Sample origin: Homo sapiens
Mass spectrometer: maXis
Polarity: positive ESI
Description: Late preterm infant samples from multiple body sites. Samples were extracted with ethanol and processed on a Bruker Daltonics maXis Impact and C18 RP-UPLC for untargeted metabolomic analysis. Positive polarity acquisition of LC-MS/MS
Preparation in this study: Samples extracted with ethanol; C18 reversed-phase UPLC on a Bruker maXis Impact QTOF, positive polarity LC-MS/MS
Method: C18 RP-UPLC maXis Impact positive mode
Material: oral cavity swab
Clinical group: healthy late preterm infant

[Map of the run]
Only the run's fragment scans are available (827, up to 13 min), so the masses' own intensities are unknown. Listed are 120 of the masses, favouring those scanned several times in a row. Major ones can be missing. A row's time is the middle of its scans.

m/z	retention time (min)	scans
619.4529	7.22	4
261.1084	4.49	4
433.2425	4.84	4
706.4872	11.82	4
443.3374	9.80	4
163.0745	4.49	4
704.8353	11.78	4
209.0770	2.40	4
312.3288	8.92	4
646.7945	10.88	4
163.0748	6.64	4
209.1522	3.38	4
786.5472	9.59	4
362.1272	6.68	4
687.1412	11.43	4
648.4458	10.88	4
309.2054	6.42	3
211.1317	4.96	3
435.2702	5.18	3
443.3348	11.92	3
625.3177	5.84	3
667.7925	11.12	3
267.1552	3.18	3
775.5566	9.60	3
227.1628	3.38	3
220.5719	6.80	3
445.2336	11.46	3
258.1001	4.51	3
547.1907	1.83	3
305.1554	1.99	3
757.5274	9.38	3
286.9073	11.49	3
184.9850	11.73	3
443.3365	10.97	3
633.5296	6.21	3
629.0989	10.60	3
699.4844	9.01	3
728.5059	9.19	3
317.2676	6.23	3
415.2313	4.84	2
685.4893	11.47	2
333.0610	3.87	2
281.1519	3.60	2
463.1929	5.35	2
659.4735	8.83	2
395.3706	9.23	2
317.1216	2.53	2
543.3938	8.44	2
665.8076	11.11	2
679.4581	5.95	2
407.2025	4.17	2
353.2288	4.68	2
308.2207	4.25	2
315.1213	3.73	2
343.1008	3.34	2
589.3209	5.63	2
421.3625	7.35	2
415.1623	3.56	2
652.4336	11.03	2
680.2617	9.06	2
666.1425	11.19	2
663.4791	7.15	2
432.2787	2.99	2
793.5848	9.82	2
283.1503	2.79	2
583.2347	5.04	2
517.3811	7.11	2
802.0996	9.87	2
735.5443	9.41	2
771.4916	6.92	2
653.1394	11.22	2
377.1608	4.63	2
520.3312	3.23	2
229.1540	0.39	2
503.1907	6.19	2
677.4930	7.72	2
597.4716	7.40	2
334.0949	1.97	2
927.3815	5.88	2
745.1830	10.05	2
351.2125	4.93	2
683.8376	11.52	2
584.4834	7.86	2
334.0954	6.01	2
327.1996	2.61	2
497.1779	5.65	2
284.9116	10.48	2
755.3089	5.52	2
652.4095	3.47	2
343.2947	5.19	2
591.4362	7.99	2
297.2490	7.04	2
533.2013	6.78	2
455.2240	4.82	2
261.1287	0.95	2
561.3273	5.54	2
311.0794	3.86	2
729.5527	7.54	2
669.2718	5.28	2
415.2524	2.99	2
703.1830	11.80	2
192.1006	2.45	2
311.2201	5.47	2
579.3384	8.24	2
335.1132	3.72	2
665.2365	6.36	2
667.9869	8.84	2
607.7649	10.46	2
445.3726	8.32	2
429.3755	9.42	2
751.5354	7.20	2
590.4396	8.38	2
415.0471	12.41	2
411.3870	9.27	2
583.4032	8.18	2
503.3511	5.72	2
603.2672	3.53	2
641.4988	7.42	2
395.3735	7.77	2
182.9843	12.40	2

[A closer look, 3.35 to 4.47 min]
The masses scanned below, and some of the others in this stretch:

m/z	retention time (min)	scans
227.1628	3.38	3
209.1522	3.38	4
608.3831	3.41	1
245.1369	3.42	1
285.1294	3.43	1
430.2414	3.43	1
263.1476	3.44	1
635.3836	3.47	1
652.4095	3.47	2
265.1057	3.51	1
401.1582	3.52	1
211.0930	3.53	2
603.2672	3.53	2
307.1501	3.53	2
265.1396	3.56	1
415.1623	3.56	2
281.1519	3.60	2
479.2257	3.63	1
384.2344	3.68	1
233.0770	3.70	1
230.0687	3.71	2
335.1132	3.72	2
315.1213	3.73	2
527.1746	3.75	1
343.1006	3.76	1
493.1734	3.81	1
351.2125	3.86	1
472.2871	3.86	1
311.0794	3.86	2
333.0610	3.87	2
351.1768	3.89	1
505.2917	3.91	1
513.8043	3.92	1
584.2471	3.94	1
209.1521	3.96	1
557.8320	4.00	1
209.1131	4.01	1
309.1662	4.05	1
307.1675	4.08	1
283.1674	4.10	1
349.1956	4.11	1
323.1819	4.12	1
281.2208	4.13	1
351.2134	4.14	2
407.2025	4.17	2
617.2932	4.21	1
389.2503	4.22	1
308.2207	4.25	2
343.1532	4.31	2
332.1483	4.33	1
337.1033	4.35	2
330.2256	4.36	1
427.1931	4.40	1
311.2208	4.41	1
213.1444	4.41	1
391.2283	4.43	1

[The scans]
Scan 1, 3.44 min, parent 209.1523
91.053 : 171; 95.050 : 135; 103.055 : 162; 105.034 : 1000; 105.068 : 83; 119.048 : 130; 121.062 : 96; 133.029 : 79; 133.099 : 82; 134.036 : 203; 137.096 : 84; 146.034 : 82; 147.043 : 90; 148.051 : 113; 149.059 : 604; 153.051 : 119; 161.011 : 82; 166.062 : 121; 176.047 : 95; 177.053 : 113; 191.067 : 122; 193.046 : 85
Best ion formula, uncertain: C13H21O2+. Some main peaks are unassigned, so the spectrum may be mixed.

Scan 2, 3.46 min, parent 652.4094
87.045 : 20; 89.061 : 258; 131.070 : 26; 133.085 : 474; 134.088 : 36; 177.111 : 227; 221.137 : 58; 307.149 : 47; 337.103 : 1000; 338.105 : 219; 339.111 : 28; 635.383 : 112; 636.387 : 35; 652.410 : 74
The ion is C28H62NO15+.

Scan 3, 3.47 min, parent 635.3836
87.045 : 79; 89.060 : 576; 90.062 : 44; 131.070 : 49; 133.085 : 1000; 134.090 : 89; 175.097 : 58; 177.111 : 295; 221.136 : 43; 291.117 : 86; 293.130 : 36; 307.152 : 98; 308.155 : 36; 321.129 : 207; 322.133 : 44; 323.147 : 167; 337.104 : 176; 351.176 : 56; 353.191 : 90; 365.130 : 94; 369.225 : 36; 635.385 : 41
[M+H]+ of C28H58O15, probably HO-PEG14-OH, OCCOCCOCCOCCOCCOCCOCCOCCOCCOCCOCCOCCOCCOCCO.
Candidates for C28H58O15 [M+H]+, with the chance of each: HO-PEG14-OH, OCCOCCOCCOCCOCCOCCOCCOCCOCCOCCOCCOCCOCCOCCO (0.79); other (0.21)
Assigned peaks: 87.045 = C4H7O2+; 89.060 = C4H9O2+ (*CCOCCO); 131.070 = C6H11O3+; 133.085 = C6H13O3+ (*CCOCCOCCO); 175.097 = C8H15O4+; 177.111 = C8H17O4+ (*CCOCCOCCOCCO); 221.136 = C10H21O5+ (*CCOCCOCCOCCOCCO); 307.152 = C17H23O5+; 323.147 = C17H23O6+; 365.130 = C11H25O13+; 635.385 = C28H59O15+ (precursor)

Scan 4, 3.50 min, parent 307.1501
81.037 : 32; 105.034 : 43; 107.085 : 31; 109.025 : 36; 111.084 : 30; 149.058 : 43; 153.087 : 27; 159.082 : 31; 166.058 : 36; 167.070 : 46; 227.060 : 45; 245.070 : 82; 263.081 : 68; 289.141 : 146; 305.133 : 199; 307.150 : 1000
Best ion formula, uncertain: C15H24NaO5+. This scan alone may not settle the call.

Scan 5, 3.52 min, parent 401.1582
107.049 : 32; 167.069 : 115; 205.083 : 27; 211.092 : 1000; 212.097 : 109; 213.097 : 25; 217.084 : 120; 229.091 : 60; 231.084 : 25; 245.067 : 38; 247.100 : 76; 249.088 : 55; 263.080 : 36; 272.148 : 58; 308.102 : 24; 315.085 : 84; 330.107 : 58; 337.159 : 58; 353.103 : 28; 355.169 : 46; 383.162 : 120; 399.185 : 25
Best ion formula, uncertain: C22H25O7+. Some main peaks are unassigned, so the spectrum may be mixed.

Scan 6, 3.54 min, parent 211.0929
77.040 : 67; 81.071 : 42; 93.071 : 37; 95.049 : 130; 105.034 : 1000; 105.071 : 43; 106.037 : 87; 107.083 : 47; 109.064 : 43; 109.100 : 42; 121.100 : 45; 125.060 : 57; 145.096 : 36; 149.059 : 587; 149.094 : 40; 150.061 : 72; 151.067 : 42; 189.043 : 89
Tentatively Azelaic acid, O=C(O)CCCCCCCC(=O)O (C9H16O4, [M+Na]+). Another ion of the same compound would help confirm this.
Assigned peaks: 81.071 = C6H9+; 95.049 = C6H7O+; 105.034 = C7H5O+; 105.071 = C8H9+; 109.064 = C7H9O+; 125.060 = C7H9O2+

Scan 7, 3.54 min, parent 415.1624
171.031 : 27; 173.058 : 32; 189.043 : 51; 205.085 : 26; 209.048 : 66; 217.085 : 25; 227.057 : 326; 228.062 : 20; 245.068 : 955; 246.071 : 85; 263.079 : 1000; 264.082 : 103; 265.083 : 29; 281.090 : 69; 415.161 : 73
Best ion formula, uncertain: C19H27O10+. May be an in-source fragment.

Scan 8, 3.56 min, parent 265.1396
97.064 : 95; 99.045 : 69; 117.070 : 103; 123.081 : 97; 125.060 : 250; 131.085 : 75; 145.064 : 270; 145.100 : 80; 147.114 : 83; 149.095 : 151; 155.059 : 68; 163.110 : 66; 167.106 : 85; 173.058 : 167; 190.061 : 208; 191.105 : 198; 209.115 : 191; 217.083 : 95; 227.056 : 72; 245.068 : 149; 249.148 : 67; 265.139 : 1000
C13H22NaO4+; most likely C13H22O4 as [M+Na]+. No structure assigned.
Assigned peaks: 97.064 = C6H9O+; 99.045 = C5H7O2+; 117.070 = C9H9+; 123.081 = C8H11O+; 125.060 = C7H9O2+; 131.085 = C10H11+; 145.064 = C10H9O+; 167.106 = C10H15O2+ loss of C3H7NaO2; 265.139 = C13H22NaO4+ (precursor)

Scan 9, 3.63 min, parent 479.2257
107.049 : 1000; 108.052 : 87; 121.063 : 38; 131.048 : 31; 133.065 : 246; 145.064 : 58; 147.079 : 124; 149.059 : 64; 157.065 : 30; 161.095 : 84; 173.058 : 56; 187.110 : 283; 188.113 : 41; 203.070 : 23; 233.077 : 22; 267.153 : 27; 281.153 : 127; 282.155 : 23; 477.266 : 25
[M+H]+ of C25H34O9; a weak lead is OCC1OC(OC(CCc2ccc(O)cc2)CC(O)CCc2ccc(O)cc2)C(O)C(O)C1O or something close to it.
Candidates for C25H34O9 [M+H]+, with the chance of each: OCC1OC(OC(CCc2ccc(O)cc2)CC(O)CCc2ccc(O)cc2)C(O)C(O)C1O (0.24); other (0.76)
Assigned peaks: 107.049 = C7H7O+; 133.065 = C9H9O+; 145.064 = C10H9O+; 147.079 = C10H11O+; 149.059 = C9H9O2+; 161.095 = C11H13O+; 173.058 = C11H9O2+; 187.110 = C13H15O+; 281.153 = C19H21O2+

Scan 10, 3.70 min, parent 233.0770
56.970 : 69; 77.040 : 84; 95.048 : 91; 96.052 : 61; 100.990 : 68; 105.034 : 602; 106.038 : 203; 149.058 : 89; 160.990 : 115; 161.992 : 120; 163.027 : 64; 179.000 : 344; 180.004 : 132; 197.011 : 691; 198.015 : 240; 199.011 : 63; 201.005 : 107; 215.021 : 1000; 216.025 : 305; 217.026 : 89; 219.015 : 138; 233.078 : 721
The ion is C11H14NaO4+. Another ion of the same compound would help confirm this. Some main peaks are unassigned, so the spectrum may be mixed.

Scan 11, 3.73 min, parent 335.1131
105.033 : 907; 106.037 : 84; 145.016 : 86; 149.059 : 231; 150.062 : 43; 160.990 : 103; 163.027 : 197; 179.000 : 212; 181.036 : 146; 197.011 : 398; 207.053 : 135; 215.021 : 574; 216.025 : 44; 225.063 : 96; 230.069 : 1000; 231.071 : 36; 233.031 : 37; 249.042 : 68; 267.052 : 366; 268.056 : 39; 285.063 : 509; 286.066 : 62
Likely metal adduct ion.

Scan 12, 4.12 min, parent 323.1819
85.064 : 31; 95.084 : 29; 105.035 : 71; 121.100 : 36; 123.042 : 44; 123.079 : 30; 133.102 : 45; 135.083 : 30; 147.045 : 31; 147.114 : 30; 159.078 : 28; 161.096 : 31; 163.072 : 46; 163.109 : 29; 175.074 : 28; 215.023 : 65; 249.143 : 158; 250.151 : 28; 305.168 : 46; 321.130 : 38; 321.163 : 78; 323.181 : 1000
Best ion formula, uncertain: C18H27O5+. This scan alone may not settle the call.

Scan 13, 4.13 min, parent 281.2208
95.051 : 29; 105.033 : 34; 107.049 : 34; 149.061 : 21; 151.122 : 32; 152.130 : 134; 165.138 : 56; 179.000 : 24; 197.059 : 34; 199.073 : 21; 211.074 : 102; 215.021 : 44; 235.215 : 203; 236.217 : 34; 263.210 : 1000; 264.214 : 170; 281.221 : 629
Best ion formula, uncertain: C16H29N2O2+.
Assigned peaks: 165.138 = C10H17N2+; 235.215 = C15H27N2+ loss of CH2O2; 263.210 = C16H27N2O+ loss of H2O; 281.221 = C16H29N2O2+ (precursor)

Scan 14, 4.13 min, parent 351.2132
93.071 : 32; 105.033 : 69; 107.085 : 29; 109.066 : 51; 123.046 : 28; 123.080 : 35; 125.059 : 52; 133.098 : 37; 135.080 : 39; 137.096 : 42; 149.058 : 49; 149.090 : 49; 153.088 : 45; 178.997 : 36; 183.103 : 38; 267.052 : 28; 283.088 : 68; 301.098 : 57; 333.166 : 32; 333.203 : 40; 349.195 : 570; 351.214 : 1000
Best ion formula, uncertain: C20H31O5+. This scan alone may not settle the call.

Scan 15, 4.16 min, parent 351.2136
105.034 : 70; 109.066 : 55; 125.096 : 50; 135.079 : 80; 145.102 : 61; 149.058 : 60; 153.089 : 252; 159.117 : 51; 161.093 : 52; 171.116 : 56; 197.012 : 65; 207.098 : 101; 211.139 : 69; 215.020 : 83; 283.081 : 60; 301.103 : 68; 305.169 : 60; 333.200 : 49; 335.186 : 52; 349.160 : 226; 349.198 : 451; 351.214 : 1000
Best ion formula, uncertain: C20H31O5+. This scan alone may not settle the call.

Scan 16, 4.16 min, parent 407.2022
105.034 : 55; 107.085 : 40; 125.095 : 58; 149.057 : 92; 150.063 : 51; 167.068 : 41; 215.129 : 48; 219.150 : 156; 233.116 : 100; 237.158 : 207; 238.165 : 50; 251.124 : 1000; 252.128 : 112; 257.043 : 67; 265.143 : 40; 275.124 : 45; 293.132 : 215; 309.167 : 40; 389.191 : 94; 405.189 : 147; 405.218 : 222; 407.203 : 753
Best ion formula, uncertain: C20H32NaO7+.
Assigned peaks: 105.034 = C7H5O+; 215.129 = C11H19O4+; 265.143 = C15H21O4+; 275.124 = C14H20NaO4+; 293.132 = C14H22NaO5+; 389.191 = C20H30NaO6+ loss of H2O; 407.203 = C20H32NaO7+ (precursor)

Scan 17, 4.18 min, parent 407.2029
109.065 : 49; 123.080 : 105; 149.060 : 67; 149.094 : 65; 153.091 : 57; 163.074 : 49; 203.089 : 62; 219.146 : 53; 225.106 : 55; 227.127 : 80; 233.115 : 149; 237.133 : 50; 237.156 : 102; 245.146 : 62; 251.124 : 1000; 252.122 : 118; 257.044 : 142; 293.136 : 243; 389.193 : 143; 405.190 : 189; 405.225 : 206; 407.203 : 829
Best ion formula, uncertain: C20H32NaO7+.
Assigned peaks: 109.065 = C7H9O+; 123.080 = C8H11O+; 149.060 = C9H9O2+; 153.091 = C9H13O2+; 225.106 = C10H18NaO4+; 237.133 = C10H21O6+; 389.193 = C20H30NaO6+ loss of H2O; 407.203 = C20H32NaO7+ (precursor)

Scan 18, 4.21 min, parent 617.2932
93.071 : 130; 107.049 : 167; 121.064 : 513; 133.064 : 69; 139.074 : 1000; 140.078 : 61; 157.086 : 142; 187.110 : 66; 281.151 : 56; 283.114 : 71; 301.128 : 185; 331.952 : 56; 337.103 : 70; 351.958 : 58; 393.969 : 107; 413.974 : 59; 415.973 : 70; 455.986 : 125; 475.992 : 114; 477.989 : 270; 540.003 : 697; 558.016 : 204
Best ion formula, uncertain: C33H45O11+.
Assigned peaks: 93.071 = C7H9+; 107.049 = C7H7O+; 121.064 = C8H9O+; 133.064 = C9H9O+; 139.074 = C8H11O2+; 157.086 = C8H13O3+; 187.110 = C13H15O+; 281.151 = C19H21O2+; 283.114 = C14H19O6+; 301.128 = C14H21O7+

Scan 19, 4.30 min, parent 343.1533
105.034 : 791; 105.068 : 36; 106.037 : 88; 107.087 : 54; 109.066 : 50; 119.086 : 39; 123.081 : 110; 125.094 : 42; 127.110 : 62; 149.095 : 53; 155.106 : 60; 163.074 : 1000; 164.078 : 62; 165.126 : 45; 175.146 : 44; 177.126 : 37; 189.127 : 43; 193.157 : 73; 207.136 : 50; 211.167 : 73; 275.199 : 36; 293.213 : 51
Best ion formula, uncertain: C20H23O5+.
Candidates for C20H22O5 [M+H]+, with the chance of each: Di(propylene glycol) dibenzoate, CC(COCC(C)OC(=O)c1ccccc1)OC(=O)c1ccccc1 (0.43); 3-(3-benzoyloxypropoxy)propyl benzoate, O=C(OCCCOCCCOC(=O)c1ccccc1)c1ccccc1 (0.15); 2-(2-benzoyloxypropoxy)propyl benzoate, CC(COC(=O)c1ccccc1)OCC(C)OC(=O)c1ccccc1 (0.06); other (0.36)
Assigned peaks: 105.034 = C7H5O+; 107.087 = C8H11+; 109.066 = C7H9O+; 123.081 = C8H11O+; 125.094 = C8H13O+; 127.110 = C8H15O+; 149.095 = C10H13O+; 155.106 = C9H15O2+; 163.074 = C10H11O2+; 165.126 = C11H17O+; 175.146 = C13H19+; 189.127 = C13H17O+; 207.136 = C13H19O2+

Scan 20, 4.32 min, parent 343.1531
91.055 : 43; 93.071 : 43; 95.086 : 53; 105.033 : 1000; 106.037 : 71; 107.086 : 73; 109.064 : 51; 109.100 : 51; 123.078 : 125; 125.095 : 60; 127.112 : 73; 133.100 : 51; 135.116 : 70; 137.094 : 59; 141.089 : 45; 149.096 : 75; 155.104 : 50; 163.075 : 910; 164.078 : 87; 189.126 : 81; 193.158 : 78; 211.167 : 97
C20H23O5+; most likely C20H22O5 as [M+H]+. No structure assigned.
Assigned peaks: 91.055 = C7H7+; 93.071 = C7H9+; 95.086 = C7H11+; 105.033 = C7H5O+; 107.086 = C8H11+; 109.064 = C7H9O+; 109.100 = C8H13+; 123.078 = C8H11O+; 125.095 = C8H13O+; 127.112 = C8H15O+; 133.100 = C10H13+; 135.116 = C10H15+; 137.094 = C9H13O+; 141.089 = C8H13O2+; 149.096 = C10H13O+; 163.075 = C10H11O2+; 189.126 = C13H17O+

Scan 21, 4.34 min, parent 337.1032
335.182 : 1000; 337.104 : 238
The ion is C18H18NaO5+. This scan alone may not settle the call. Some main peaks are unassigned, so the spectrum may be mixed.

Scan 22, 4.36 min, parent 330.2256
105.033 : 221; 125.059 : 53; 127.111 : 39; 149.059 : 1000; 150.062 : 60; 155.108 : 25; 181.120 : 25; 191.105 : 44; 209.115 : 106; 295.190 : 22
C17H32NO5+; most likely C17H28O5 as [M+NH4]+. No structure assigned. This scan alone may not settle the call.
Assigned peaks: 105.033 = C7H5O+; 125.059 = C7H9O2+; 149.059 = C9H9O2+

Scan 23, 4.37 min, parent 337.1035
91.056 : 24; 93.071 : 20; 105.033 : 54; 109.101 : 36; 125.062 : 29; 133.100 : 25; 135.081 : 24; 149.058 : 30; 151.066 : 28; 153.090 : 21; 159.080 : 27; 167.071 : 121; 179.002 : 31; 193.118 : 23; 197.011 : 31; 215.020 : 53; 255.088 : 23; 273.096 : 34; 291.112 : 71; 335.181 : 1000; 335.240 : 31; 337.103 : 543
Best ion formula, uncertain: C18H18NaO5+. This scan alone may not settle the call.

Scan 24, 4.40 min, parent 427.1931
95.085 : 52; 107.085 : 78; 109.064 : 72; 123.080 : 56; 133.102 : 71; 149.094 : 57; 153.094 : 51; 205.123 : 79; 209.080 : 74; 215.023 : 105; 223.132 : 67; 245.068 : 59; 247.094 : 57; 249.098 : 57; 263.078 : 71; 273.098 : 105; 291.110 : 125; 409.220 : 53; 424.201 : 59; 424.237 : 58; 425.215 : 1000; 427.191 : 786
The ion is C19H32NaO9+. Another ion of the same compound would help confirm this. Some main peaks are unassigned, so the spectrum may be mixed.

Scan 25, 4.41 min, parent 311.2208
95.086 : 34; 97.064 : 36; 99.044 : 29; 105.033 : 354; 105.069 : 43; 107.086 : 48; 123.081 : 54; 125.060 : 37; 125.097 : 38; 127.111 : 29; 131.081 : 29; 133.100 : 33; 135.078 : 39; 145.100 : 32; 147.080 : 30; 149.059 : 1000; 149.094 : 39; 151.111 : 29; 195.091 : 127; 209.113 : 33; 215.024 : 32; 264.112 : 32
C18H31O4+; most likely C18H30O4 as [M+H]+. No structure assigned.
Assigned peaks: 105.033 = C7H5O+; 105.069 = C8H9+; 107.086 = C8H11+; 123.081 = C8H11O+; 149.059 = C9H9O2+

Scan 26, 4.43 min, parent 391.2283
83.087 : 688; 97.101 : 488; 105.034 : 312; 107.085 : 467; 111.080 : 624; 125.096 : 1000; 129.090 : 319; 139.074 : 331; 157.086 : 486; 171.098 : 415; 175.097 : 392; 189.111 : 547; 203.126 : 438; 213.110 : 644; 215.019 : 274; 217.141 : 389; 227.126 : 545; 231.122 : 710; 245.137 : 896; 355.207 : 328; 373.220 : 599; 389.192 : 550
Best ion formula, uncertain: C19H35O8+.
Assigned peaks: 83.087 = C6H11+; 97.101 = C7H13+; 105.034 = C7H5O+; 107.085 = C8H11+; 111.080 = C7H11O+; 125.096 = C8H13O+; 129.090 = C7H13O2+; 139.074 = C8H11O2+; 157.086 = C8H13O3+; 175.097 = C8H15O4+; 189.111 = C9H17O4+; 203.126 = C10H19O4+; 213.110 = C11H17O4+; 217.141 = C11H21O4+; 227.126 = C12H19O4+; 231.122 = C11H19O5+; 245.137 = C12H21O5+; 355.207 = C19H31O6+ loss of 2 H2O; 373.220 = C19H33O7+ loss of H2O

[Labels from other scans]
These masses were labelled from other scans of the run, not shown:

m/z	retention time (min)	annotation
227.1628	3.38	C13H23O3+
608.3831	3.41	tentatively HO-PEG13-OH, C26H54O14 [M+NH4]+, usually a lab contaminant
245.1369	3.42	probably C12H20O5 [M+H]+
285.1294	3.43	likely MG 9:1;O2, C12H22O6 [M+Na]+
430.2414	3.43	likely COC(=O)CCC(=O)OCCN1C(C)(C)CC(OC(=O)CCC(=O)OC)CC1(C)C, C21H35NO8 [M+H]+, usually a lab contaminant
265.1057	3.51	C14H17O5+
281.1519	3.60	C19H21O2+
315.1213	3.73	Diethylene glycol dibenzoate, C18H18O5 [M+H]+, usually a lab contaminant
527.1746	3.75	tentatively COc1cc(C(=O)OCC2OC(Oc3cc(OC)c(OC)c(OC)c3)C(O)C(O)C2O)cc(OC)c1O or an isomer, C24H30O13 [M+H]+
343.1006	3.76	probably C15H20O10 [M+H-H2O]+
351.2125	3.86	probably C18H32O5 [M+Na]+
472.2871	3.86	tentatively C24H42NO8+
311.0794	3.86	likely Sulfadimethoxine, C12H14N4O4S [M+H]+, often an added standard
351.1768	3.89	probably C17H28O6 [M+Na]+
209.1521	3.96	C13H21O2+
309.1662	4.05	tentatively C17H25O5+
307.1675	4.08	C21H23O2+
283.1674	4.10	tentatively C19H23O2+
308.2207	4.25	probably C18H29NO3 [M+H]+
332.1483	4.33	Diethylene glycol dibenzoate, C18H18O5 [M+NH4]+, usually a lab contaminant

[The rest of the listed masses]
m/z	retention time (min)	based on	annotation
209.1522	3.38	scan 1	tentatively C13H21O2+ (the spectrum may be mixed)
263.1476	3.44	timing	probably [M+H]+ of the molecule that gives 285.1294 (likely MG 9:1;O2)
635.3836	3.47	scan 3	likely HO-PEG14-OH, C28H58O15 [M+H]+, usually a lab contaminant
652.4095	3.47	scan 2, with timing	probably [M+NH4]+ of the molecule that gives 635.3836 (likely HO-PEG14-OH), usually a lab contaminant
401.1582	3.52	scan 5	tentatively C22H25O7+ (the spectrum may be mixed)
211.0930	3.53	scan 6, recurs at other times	tentatively Azelaic acid, C9H16O4 [M+Na]+ (perhaps background, or a peak's tail)
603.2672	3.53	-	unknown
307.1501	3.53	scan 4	tentatively C15H24NaO5+
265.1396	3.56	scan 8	probably C13H22O4 [M+Na]+
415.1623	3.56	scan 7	tentatively C19H27O10+
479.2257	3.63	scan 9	tentatively OCC1OC(OC(CCc2ccc(O)cc2)CC(O)CCc2ccc(O)cc2)C(O)C(O)C1O or an isomer, C25H34O9 [M+H]+
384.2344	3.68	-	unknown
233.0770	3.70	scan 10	probably C11H14NaO4+ (the spectrum may be mixed)
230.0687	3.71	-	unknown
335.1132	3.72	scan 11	probably a metal adduct ion
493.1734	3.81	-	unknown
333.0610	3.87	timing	probably [M+Na]+ of the molecule that gives 311.0794 (likely Sulfadimethoxine), often an added standard
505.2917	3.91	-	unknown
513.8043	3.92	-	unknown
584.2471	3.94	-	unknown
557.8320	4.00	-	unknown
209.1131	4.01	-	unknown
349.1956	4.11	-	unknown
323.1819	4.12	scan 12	tentatively C18H27O5+
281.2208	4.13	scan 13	tentatively C16H29N2O2+
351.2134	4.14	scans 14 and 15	tentatively C20H31O5+
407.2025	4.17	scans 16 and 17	tentatively C20H32NaO7+
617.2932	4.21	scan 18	tentatively C33H45O11+
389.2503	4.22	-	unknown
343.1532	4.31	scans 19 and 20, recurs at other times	probably C20H22O5 [M+H]+ (perhaps background, or a peak's tail)
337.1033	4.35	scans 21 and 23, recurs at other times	probably C18H18NaO5+ (the spectrum may be mixed) (perhaps background, or a peak's tail)
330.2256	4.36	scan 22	probably C17H28O5 [M+NH4]+
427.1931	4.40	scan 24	probably C19H32NaO9+ (the spectrum may be mixed)
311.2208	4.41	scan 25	probably C18H30O4 [M+H]+
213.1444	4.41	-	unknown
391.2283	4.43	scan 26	tentatively C19H35O8+

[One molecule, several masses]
- At 3.43 min, 2 masses probably come from one molecule, likely MG 9:1;O2 (C12H22O6): 285.1294 [M+Na]+ and 263.1476 [M+H]+.
- At 3.47 min, 2 masses probably come from one molecule, likely HO-PEG14-OH (C28H58O15), usually a lab contaminant: 635.3836 [M+H]+ and 652.4095 [M+NH4]+.
- At 3.86 min, 2 masses probably come from one molecule, likely Sulfadimethoxine (C12H14N4O4S), often an added standard: 311.0794 [M+H]+ and 333.0610 [M+Na]+.